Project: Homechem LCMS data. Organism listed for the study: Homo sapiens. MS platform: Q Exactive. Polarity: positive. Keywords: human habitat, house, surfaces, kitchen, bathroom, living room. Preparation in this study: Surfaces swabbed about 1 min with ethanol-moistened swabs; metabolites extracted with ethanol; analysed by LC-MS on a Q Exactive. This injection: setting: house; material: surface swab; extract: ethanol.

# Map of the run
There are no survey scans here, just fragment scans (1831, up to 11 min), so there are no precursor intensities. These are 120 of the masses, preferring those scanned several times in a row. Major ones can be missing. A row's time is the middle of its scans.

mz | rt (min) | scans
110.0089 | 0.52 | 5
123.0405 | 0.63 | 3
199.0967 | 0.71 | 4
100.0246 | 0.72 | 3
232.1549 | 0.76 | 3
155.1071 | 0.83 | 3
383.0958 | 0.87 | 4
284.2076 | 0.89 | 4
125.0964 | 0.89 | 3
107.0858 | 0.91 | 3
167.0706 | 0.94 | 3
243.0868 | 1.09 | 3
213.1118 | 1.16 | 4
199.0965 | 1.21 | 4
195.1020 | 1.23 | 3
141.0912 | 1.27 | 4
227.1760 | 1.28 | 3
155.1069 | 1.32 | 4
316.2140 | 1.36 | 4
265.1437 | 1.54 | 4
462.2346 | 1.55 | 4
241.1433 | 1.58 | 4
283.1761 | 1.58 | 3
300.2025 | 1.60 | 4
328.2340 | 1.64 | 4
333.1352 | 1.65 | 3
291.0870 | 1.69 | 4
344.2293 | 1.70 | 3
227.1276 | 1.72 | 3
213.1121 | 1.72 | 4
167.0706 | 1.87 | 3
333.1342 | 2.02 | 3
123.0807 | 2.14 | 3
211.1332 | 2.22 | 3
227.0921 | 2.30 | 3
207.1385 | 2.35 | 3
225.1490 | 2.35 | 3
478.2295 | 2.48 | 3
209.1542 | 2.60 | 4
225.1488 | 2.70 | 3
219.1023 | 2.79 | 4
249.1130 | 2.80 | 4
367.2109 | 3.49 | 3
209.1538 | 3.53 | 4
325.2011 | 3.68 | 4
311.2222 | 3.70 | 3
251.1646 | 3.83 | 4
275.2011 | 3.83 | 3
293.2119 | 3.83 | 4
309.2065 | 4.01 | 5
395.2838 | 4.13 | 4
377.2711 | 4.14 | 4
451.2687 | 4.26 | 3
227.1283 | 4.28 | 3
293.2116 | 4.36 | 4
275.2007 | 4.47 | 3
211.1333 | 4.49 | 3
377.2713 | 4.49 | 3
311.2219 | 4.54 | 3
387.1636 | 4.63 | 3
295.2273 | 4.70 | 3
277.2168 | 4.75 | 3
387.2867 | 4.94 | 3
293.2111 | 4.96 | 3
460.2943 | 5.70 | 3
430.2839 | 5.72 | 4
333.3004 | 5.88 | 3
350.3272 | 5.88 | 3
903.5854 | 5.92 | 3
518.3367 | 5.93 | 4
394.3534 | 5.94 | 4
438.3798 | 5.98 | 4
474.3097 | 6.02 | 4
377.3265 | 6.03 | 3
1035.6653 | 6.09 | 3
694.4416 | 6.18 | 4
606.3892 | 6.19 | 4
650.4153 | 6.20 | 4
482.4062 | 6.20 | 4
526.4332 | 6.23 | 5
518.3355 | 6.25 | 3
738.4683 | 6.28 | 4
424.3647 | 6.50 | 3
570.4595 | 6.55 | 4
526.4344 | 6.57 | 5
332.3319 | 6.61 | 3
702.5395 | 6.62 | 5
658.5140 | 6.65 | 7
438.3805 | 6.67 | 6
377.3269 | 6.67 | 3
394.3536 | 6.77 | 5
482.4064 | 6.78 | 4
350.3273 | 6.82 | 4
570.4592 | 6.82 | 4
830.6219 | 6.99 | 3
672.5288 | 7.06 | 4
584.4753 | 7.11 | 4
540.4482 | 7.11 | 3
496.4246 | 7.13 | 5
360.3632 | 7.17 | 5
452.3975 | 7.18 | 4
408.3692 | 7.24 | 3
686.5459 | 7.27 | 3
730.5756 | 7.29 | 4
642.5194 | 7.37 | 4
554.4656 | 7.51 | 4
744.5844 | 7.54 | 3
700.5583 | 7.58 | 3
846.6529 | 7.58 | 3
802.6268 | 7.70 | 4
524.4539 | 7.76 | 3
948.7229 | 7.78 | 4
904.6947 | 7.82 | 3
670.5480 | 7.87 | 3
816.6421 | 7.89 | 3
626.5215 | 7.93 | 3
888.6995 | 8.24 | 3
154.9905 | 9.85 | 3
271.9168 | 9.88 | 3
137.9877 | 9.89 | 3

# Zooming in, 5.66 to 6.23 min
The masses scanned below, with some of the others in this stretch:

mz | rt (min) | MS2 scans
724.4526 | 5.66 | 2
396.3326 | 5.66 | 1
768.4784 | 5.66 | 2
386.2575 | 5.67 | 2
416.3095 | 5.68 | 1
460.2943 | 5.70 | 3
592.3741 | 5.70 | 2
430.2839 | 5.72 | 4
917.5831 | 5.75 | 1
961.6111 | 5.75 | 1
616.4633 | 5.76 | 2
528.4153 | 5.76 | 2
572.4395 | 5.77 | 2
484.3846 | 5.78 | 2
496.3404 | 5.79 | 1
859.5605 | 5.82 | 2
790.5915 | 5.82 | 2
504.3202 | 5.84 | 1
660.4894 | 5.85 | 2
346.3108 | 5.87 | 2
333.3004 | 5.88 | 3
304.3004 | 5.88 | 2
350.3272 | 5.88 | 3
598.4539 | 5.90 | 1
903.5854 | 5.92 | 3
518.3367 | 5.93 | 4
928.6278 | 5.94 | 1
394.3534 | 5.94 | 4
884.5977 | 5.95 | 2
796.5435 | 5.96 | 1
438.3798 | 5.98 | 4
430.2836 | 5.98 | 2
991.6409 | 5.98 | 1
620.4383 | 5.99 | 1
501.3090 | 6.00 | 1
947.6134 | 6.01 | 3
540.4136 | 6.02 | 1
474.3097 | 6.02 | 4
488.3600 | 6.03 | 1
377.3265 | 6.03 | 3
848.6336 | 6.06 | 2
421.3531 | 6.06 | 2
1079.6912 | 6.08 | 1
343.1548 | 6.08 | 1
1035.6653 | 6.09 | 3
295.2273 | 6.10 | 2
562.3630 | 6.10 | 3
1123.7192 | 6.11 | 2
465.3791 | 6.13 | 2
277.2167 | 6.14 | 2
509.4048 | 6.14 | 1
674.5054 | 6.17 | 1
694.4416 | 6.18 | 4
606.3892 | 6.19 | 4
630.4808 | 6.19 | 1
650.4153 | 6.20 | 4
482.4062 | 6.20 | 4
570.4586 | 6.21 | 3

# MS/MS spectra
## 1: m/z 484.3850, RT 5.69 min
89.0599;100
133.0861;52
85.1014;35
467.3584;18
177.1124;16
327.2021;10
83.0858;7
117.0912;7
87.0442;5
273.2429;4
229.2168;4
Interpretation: [M+NH4]+ of C24H50O8; a weak lead is CCCCCCCCCCOCCOCCOCCOCCOCCOCCOCCO or something close to it. Confidence 0.66.
Peaks:
m/z 83.0858 C6H11+
m/z 85.1014 C6H13+
m/z 87.0442 C4H7O2+
m/z 89.0599 C4H9O2+
m/z 117.0912 C6H13O2+
m/z 133.0861 C6H13O3+
m/z 177.1124 C8H17O4+
m/z 229.2168 C14H29O2+
m/z 327.2021 C14H31O8+
m/z 467.3584 C24H51O8+

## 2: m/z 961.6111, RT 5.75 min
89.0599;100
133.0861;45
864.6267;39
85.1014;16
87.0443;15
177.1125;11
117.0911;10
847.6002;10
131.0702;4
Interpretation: Small ions: 133.0861 C6H13O3+, 117.0911 C6H13O2+, 89.0599 C4H9O2+, 87.0443 C4H7O2+, 85.1014 C6H13+. Commonly read as 133.0861 (polyethylene glycol unit), 89.0599 (polyethylene glycol unit), though other structures fit.

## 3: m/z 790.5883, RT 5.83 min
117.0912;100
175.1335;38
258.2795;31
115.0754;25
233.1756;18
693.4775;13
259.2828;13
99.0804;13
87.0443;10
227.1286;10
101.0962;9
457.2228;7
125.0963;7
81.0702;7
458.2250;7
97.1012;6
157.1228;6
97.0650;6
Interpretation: Composition C39H84NO14+; not identified further. Confidence 0.95.
Peaks:
m/z 81.0702 C6H9+
m/z 87.0443 C4H7O2+
m/z 97.0650 C6H9O+
m/z 97.1012 C7H13+
m/z 99.0804 C6H11O+
m/z 101.0962 C6H13O+
m/z 115.0754 C6H11O2+
m/z 117.0912 C6H13O2+
m/z 125.0963 C8H13O+
m/z 157.1228 C9H17O2+
m/z 175.1335 C9H19O3+
m/z 227.1286 C12H19O4+
m/z 233.1756 C12H25O4+
m/z 258.2795 C16H36NO+

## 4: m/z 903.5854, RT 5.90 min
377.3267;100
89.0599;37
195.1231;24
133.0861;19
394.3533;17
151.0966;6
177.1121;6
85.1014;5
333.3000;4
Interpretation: Small ions: 151.0966 C6H15O4+, 133.0861 C6H13O3+, 89.0599 C4H9O2+, 85.1014 C6H13+. Commonly read as 133.0861 (polyethylene glycol unit), 89.0599 (polyethylene glycol unit), though other structures fit.

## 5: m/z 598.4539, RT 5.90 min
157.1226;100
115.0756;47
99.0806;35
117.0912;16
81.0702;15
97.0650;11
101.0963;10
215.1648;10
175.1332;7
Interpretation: Likely formula C30H60O10 ([M+NH4]+, ion C30H64NO10+). Confidence 0.91.
Chance of each structure for C30H60O10 [M+NH4]+:
C=CCOCC(C)OCC(C)OCC(C)OCC(C)OCC(C)OCC(C)OCC(C)OCC(C)OCC(C)O (in silico) 0.16
C=CCOC(C)COC(C)COC(C)COC(C)COC(C)COC(C)COC(C)COC(C)COC(C)CO (in silico) 0.04
1,5,9,13,17,21,25,29,33,37-decaoxacyclotetracontane, C1COCCCOCCCOCCCOCCCOCCCOCCCOCCCOCCCOCCCOC1 0.03
something else 0.77
Peaks:
m/z 81.0702 C6H9+
m/z 97.0650 C6H9O+
m/z 99.0806 C6H11O+
m/z 101.0963 C6H13O+
m/z 115.0756 C6H11O2+
m/z 117.0912 C6H13O2+
m/z 157.1226 C9H17O2+
m/z 175.1332 C9H19O3+
m/z 215.1648 C12H23O3+

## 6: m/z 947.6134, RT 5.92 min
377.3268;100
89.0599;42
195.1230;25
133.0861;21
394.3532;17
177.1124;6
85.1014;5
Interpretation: Small ions: 133.0861 C6H13O3+, 89.0599 C4H9O2+, 85.1014 C6H13+. Commonly read as 133.0861 (polyethylene glycol unit), 89.0599 (polyethylene glycol unit), though other structures fit.

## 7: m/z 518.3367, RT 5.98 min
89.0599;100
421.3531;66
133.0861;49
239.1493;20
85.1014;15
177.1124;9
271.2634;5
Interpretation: [M+NH4]+ of C23H48O9S; probably CCCCCCCCCCCCCOCCOCCOCCOCCOCCOS(=O)(=O)O or a near isomer. Confidence 0.70.
Peaks:
m/z 85.1014 C6H13+
m/z 89.0599 C4H9O2+
m/z 133.0861 C6H13O3+
m/z 177.1124 C8H17O4+
m/z 239.1493 C10H23O6+
m/z 271.2634 C17H35O2+
m/z 421.3531 C23H49O6+

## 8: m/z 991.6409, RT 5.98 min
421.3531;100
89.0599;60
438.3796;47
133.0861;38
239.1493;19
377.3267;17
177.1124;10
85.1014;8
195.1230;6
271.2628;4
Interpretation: Small ions: 133.0861 C6H13O3+, 89.0599 C4H9O2+, 85.1014 C6H13+. Commonly read as 133.0861 (polyethylene glycol unit), 89.0599 (polyethylene glycol unit), though other structures fit.

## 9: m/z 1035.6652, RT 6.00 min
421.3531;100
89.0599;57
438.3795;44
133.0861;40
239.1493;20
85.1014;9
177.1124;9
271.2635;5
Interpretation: Small ions: 133.0861 C6H13O3+, 89.0599 C4H9O2+, 85.1014 C6H13+. Commonly read as 133.0861 (polyethylene glycol unit), 89.0599 (polyethylene glycol unit), though other structures fit.

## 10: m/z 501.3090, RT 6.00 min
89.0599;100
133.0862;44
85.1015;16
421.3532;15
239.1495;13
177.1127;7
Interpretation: Appears at about the same time as scan 7, and the two masses fit one molecule, C23H48O9S, as [M+NH4]+ there and [M+H]+ here. [M+H]+ of C23H48O9S; a weak lead is CCCCCCCCCCCCCOCCOCCOCCOCCOCCOS(=O)(=O)O or something close to it. Confidence 0.64.
Peaks:
m/z 85.1015 C6H13+
m/z 89.0599 C4H9O2+
m/z 133.0862 C6H13O3+
m/z 177.1127 C8H17O4+
m/z 239.1495 C10H23O6+
m/z 421.3532 C23H49O6+

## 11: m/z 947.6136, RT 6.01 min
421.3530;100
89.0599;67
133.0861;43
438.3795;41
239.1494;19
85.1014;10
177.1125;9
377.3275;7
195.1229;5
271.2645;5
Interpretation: Small ions: 133.0861 C6H13O3+, 89.0599 C4H9O2+, 85.1014 C6H13+. Commonly read as 133.0861 (polyethylene glycol unit), 89.0599 (polyethylene glycol unit), though other structures fit.

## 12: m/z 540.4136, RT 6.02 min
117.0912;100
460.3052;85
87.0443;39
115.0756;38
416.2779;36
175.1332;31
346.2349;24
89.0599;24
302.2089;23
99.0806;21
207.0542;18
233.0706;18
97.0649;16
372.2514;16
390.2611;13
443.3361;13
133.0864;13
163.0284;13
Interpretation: Small ions: 133.0864 C6H13O3+, 117.0912 C6H13O2+, 115.0756 C6H11O2+, 99.0806 C6H11O+, 97.0649 C6H9O+, 89.0599 C4H9O2+, 87.0443 C4H7O2+. Commonly read as 89.0599 (polyethylene glycol unit), though other structures fit.

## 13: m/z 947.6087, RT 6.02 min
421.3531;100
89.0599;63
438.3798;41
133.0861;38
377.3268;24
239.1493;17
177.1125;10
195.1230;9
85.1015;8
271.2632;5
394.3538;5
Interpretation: Small ions: 133.0861 C6H13O3+, 89.0599 C4H9O2+, 85.1015 C6H13+. Commonly read as 133.0861 (polyethylene glycol unit), 89.0599 (polyethylene glycol unit), though other structures fit.

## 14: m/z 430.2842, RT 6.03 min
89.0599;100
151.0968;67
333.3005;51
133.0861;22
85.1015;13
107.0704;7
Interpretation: [M+NH4]+ of C19H40O7S; probably 2-[2-(2-tridecoxyethoxy)ethoxy]ethyl hydrogen sulfate, CCCCCCCCCCCCCOCCOCCOCCOS(=O)(=O)O or a near isomer. Confidence 0.72.
Peaks:
m/z 85.1015 C6H13+
m/z 89.0599 C4H9O2+
m/z 107.0704 C4H11O3+
m/z 133.0861 C6H13O3+
m/z 151.0968 C6H15O4+
m/z 333.3005 C19H41O4+

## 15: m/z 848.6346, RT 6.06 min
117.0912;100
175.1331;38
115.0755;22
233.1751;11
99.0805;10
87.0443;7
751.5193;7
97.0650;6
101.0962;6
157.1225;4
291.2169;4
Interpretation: Likely CC(O)COC(C)COC(C)COC(C)COC(C)COC(C)COC(C)COC(C)COC(C)COC(C)COC(C)COC(C)COC(C)COC(C)CO (C42H86O15, [M+NH4]+). Confidence 0.78.
Chance of each structure for C42H86O15 [M+NH4]+:
CC(O)COC(C)COC(C)COC(C)COC(C)COC(C)COC(C)COC(C)COC(C)COC(C)COC(C)COC(C)COC(C)COC(C)CO 0.78
something else 0.22
Peaks:
m/z 87.0443 C4H7O2+
m/z 97.0650 C6H9O+
m/z 99.0805 C6H11O+
m/z 101.0962 C6H13O+
m/z 115.0755 C6H11O2+
m/z 117.0912 C6H13O2+
m/z 157.1225 C9H17O2+
m/z 175.1331 C9H19O3+
m/z 233.1751 C12H25O4+
m/z 291.2169 C15H31O5+

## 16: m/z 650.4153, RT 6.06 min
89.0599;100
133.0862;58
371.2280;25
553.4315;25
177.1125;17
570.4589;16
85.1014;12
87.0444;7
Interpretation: [M+NH4]+ of C29H60O12S; a weak lead is CCCCCCCCCCCCCOCCOCCOCCOCCOCCOCCOCCOCCOS(=O)(=O)O or something close to it. Confidence 0.51.
Chance of each structure for C29H60O12S [M+NH4]+:
CCCCCCCCCCCCCOCCOCCOCCOCCOCCOCCOCCOCCOS(=O)(=O)O 0.40
something else 0.60
Peaks:
m/z 85.1014 C6H13+
m/z 87.0444 C4H7O2+
m/z 89.0599 C4H9O2+
m/z 133.0862 C6H13O3+
m/z 177.1125 C8H17O4+
m/z 371.2280 C16H35O9+
m/z 553.4315 C29H61O9+

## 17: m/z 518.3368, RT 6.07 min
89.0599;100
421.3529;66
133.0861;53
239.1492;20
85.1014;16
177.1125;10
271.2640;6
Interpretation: [M+NH4]+ of C23H48O9S; probably CCCCCCCCCCCCCOCCOCCOCCOCCOCCOS(=O)(=O)O or a near isomer. Confidence 0.70.
Peaks:
m/z 85.1014 C6H13+
m/z 89.0599 C4H9O2+
m/z 133.0861 C6H13O3+
m/z 177.1125 C8H17O4+
m/z 239.1492 C10H23O6+
m/z 271.2640 C17H35O2+
m/z 421.3529 C23H49O6+

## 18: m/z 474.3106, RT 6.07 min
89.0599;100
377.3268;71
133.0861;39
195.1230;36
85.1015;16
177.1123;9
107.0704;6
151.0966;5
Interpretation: [M+NH4]+ of C21H44O8S; a weak lead is CCCCCCCCCCCCCOCCOCCOCCOCCOS(=O)(=O)O or something close to it. Confidence 0.63.
Peaks:
m/z 85.1015 C6H13+
m/z 89.0599 C4H9O2+
m/z 107.0704 C4H11O3+
m/z 133.0861 C6H13O3+
m/z 151.0966 C6H15O4+
m/z 177.1123 C8H17O4+
m/z 195.1230 C8H19O5+
m/z 377.3268 C21H45O5+

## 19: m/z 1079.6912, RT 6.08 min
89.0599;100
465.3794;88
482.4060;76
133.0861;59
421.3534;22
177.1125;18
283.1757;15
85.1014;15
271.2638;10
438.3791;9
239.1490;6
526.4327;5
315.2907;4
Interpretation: Small ions: 133.0861 C6H13O3+, 89.0599 C4H9O2+, 85.1014 C6H13+. Commonly read as 133.0861 (polyethylene glycol unit), 89.0599 (polyethylene glycol unit), though other structures fit.

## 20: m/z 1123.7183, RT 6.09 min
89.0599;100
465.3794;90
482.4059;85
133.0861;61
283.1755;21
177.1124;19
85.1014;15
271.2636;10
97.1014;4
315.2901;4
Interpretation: Small ions: 133.0861 C6H13O3+, 89.0599 C4H9O2+, 85.1014 C6H13+. Commonly read as 133.0861 (polyethylene glycol unit), 89.0599 (polyethylene glycol unit), though other structures fit.

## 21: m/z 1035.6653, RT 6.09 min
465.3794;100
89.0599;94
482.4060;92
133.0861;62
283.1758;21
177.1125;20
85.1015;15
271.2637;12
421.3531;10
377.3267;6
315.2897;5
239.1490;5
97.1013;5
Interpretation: Small ions: 133.0861 C6H13O3+, 89.0599 C4H9O2+, 85.1015 C6H13+. Commonly read as 133.0861 (polyethylene glycol unit), 89.0599 (polyethylene glycol unit), though other structures fit.

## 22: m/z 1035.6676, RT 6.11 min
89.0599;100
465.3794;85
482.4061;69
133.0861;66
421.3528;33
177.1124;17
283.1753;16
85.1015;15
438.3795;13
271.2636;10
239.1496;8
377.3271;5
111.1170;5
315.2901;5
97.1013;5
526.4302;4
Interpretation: Small ions: 133.0861 C6H13O3+, 89.0599 C4H9O2+, 85.1015 C6H13+. Commonly read as 133.0861 (polyethylene glycol unit), 89.0599 (polyethylene glycol unit), though other structures fit.

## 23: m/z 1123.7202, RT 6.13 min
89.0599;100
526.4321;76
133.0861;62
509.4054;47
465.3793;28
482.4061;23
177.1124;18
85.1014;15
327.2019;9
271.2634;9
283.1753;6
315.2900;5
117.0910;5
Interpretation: Small ions: 133.0861 C6H13O3+, 117.0910 C6H13O2+, 89.0599 C4H9O2+, 85.1014 C6H13+. Commonly read as 133.0861 (polyethylene glycol unit), 89.0599 (polyethylene glycol unit), though other structures fit.

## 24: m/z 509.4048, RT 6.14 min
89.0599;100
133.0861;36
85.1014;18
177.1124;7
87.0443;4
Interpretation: Composition C27H57O8+; not identified further. Confidence 0.97.
Peaks:
m/z 85.1014 C6H13+
m/z 87.0443 C4H7O2+

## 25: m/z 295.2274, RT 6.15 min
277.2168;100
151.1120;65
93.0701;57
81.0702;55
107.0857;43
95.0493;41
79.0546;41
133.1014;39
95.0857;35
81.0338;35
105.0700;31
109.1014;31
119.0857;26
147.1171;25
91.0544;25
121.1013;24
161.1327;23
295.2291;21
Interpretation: Likely formula C18H30O3 ([M+H]+, ion C18H31O3+). Confidence 0.97. Class: Fatty Acyls.
Peaks:
m/z 79.0546 C6H7+
m/z 81.0338 C5H5O+
m/z 81.0702 C6H9+
m/z 91.0544 C7H7+
m/z 93.0701 C7H9+
m/z 95.0493 C6H7O+
m/z 95.0857 C7H11+
m/z 105.0700 C8H9+
m/z 107.0857 C8H11+
m/z 109.1014 C8H13+
m/z 119.0857 C9H11+
m/z 121.1013 C9H13+
m/z 133.1014 C10H13+
m/z 147.1171 C11H15+
m/z 151.1120 C10H15O+
m/z 161.1327 C12H17+
m/z 277.2168 C18H29O2+
m/z 295.2291 C18H31O3+ (precursor)

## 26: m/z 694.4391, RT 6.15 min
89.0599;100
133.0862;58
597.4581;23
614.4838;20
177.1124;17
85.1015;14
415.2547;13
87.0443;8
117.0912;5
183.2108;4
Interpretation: [M+NH4]+ of C31H64O13S; a weak lead is CCCCCCCCCCCCCOCCOCCOCCOCCOCCOCCOCCOCCOCCOS(=O)(=O)O or something close to it. Confidence 0.51.
Chance of each structure for C31H64O13S [M+NH4]+:
CCCCCCCCCCCCCOCCOCCOCCOCCOCCOCCOCCOCCOCCOS(=O)(=O)O 0.35
something else 0.65
Peaks:
m/z 85.1015 C6H13+
m/z 87.0443 C4H7O2+
m/z 89.0599 C4H9O2+
m/z 117.0912 C6H13O2+
m/z 133.0862 C6H13O3+
m/z 177.1124 C8H17O4+
m/z 183.2108 C13H27+
m/z 415.2547 C18H39O10+
m/z 597.4581 C31H65O10+

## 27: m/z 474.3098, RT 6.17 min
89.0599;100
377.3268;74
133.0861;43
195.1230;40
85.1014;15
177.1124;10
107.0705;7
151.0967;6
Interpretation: [M+NH4]+ of C21H44O8S; a weak lead is CCCCCCCCCCCCCOCCOCCOCCOCCOS(=O)(=O)O or something close to it. Confidence 0.63.
Peaks:
m/z 85.1014 C6H13+
m/z 89.0599 C4H9O2+
m/z 107.0705 C4H11O3+
m/z 133.0861 C6H13O3+
m/z 151.0967 C6H15O4+
m/z 177.1124 C8H17O4+
m/z 195.1230 C8H19O5+
m/z 377.3268 C21H45O5+

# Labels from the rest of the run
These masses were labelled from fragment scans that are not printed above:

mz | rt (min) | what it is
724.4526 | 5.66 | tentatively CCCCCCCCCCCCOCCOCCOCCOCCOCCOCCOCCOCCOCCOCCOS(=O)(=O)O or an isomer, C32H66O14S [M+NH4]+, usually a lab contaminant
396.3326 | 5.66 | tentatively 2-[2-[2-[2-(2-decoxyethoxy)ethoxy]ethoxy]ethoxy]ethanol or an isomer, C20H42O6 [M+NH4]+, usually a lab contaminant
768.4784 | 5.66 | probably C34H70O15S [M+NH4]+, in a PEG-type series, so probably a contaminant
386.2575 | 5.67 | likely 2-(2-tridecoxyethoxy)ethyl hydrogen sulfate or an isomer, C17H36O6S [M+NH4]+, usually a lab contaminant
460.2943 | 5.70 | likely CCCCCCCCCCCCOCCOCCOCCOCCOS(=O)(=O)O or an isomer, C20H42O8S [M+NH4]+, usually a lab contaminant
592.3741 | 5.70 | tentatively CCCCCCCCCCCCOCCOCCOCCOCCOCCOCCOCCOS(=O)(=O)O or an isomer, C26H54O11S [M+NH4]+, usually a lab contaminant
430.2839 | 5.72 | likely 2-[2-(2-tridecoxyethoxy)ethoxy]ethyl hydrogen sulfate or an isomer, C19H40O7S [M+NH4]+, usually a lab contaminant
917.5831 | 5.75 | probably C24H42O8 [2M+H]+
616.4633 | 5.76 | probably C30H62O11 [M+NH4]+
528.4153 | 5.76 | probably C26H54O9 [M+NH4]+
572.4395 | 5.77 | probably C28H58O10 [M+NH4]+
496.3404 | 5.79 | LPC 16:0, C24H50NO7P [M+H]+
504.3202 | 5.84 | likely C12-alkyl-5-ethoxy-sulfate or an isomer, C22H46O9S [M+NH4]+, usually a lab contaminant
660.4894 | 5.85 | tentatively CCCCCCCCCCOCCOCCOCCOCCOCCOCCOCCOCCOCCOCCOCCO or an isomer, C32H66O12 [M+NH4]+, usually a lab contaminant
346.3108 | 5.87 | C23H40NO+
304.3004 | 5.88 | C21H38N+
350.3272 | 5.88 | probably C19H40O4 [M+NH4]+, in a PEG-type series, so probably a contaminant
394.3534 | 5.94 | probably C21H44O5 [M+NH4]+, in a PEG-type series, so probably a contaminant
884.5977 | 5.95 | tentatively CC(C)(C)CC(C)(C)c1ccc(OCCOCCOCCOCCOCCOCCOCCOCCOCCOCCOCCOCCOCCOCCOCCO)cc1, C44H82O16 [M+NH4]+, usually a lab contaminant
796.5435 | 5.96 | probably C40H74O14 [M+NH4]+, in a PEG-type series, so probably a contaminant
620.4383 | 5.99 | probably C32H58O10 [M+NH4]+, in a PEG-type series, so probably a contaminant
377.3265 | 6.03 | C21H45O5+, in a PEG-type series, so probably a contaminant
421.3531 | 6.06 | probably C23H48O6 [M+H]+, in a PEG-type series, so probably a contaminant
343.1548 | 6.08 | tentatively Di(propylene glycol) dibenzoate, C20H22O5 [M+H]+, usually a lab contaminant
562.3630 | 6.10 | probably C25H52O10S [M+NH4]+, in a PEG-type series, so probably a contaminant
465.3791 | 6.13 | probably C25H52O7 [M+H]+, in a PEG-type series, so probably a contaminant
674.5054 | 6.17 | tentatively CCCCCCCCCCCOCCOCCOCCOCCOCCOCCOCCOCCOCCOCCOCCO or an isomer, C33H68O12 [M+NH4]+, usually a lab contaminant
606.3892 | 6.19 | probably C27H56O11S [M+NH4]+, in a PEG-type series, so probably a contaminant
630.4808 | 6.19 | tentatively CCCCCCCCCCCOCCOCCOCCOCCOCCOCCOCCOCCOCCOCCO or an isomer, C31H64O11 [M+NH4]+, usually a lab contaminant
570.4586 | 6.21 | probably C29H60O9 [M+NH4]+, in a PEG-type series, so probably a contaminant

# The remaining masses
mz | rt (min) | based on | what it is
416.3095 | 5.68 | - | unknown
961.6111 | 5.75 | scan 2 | unknown
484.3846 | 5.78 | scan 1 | tentatively CCCCCCCCCCOCCOCCOCCOCCOCCOCCOCCO or an isomer, C24H50O8 [M+NH4]+, usually a lab contaminant
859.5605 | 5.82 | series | likely a PEG-type polymer or detergent, one of a series 44.026 Da apart in neutral mass
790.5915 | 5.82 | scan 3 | C39H84NO14+
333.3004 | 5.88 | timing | probably [M+H]+ of the molecule that gives 350.3272 (C19H40O4), in a PEG-type series, so probably a contaminant
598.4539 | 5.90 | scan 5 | probably C30H60O10 [M+NH4]+
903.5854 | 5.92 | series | likely a PEG-type polymer or detergent, one of a series 44.026 Da apart in neutral mass
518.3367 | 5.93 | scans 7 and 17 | likely CCCCCCCCCCCCCOCCOCCOCCOCCOCCOS(=O)(=O)O or an isomer, C23H48O9S [M+NH4]+, usually a lab contaminant
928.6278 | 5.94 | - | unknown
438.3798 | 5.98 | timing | probably [M+NH4]+ of the molecule that gives 421.3531 (C23H48O6), in a PEG-type series, so probably a contaminant
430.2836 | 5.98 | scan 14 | likely 2-[2-(2-tridecoxyethoxy)ethoxy]ethyl hydrogen sulfate or an isomer, C19H40O7S [M+NH4]+, usually a lab contaminant
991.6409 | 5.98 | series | likely a PEG-type polymer or detergent, one of a series 44.026 Da apart in neutral mass
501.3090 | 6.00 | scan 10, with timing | probably [M+H]+ of the molecule that gives 518.3367 (likely CCCCCCCCCCCCCOCCOCCOCCOCCOCCOS(=O)(=O)O or an isomer), usually a lab contaminant
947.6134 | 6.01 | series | likely a PEG-type polymer or detergent, one of a series 44.026 Da apart in neutral mass
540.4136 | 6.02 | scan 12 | unknown
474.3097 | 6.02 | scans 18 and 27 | tentatively CCCCCCCCCCCCCOCCOCCOCCOCCOS(=O)(=O)O or an isomer, C21H44O8S [M+NH4]+, usually a lab contaminant
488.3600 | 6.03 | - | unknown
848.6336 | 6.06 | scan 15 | likely CC(O)COC(C)COC(C)COC(C)COC(C)COC(C)COC(C)COC(C)COC(C)COC(C)COC(C)COC(C)COC(C)COC(C)CO, C42H86O15 [M+NH4]+, usually a lab contaminant
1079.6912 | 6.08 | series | likely a PEG-type polymer or detergent, one of a series 44.026 Da apart in neutral mass
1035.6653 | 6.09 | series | likely a PEG-type polymer or detergent, one of a series 44.026 Da apart in neutral mass
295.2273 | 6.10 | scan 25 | probably C18H30O3 [M+H]+
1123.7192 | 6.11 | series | likely a PEG-type polymer or detergent, one of a series 44.026 Da apart in neutral mass
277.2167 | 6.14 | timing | probably [M+H-H2O]+ of the molecule that gives 295.2273 (C18H30O3)
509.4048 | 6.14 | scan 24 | C27H57O8+, in a PEG-type series, so probably a contaminant
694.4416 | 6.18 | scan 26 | tentatively CCCCCCCCCCCCCOCCOCCOCCOCCOCCOCCOCCOCCOCCOS(=O)(=O)O or an isomer, C31H64O13S [M+NH4]+, usually a lab contaminant
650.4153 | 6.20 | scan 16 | tentatively CCCCCCCCCCCCCOCCOCCOCCOCCOCCOCCOCCOCCOS(=O)(=O)O or an isomer, C29H60O12S [M+NH4]+, usually a lab contaminant
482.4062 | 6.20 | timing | probably [M+NH4]+ of the molecule that gives 465.3791 (C25H52O7), in a PEG-type series, so probably a contaminant

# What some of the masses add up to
- At 5.88 min, 2 masses probably come from one molecule, C19H40O4, in a PEG-type series, so probably a contaminant: 350.3272 [M+NH4]+ and 333.3004 [M+H]+.
- At 5.93 min, 2 masses probably come from one molecule, likely CCCCCCCCCCCCCOCCOCCOCCOCCOCCOS(=O)(=O)O or an isomer (C23H48O9S), usually a lab contaminant: 518.3367 [M+NH4]+ and 501.3090 [M+H]+.
- At 6.06 min, 2 masses probably come from one molecule, C23H48O6, in a PEG-type series, so probably a contaminant: 421.3531 [M+H]+ and 438.3798 [M+NH4]+.
- At 6.10 min, 2 masses probably come from one molecule, C18H30O3: 295.2273 [M+H]+ and 277.2167 [M+H-H2O]+.
- At 6.13 min, 2 masses probably come from one molecule, C25H52O7, in a PEG-type series, so probably a contaminant: 465.3791 [M+H]+ and 482.4062 [M+NH4]+.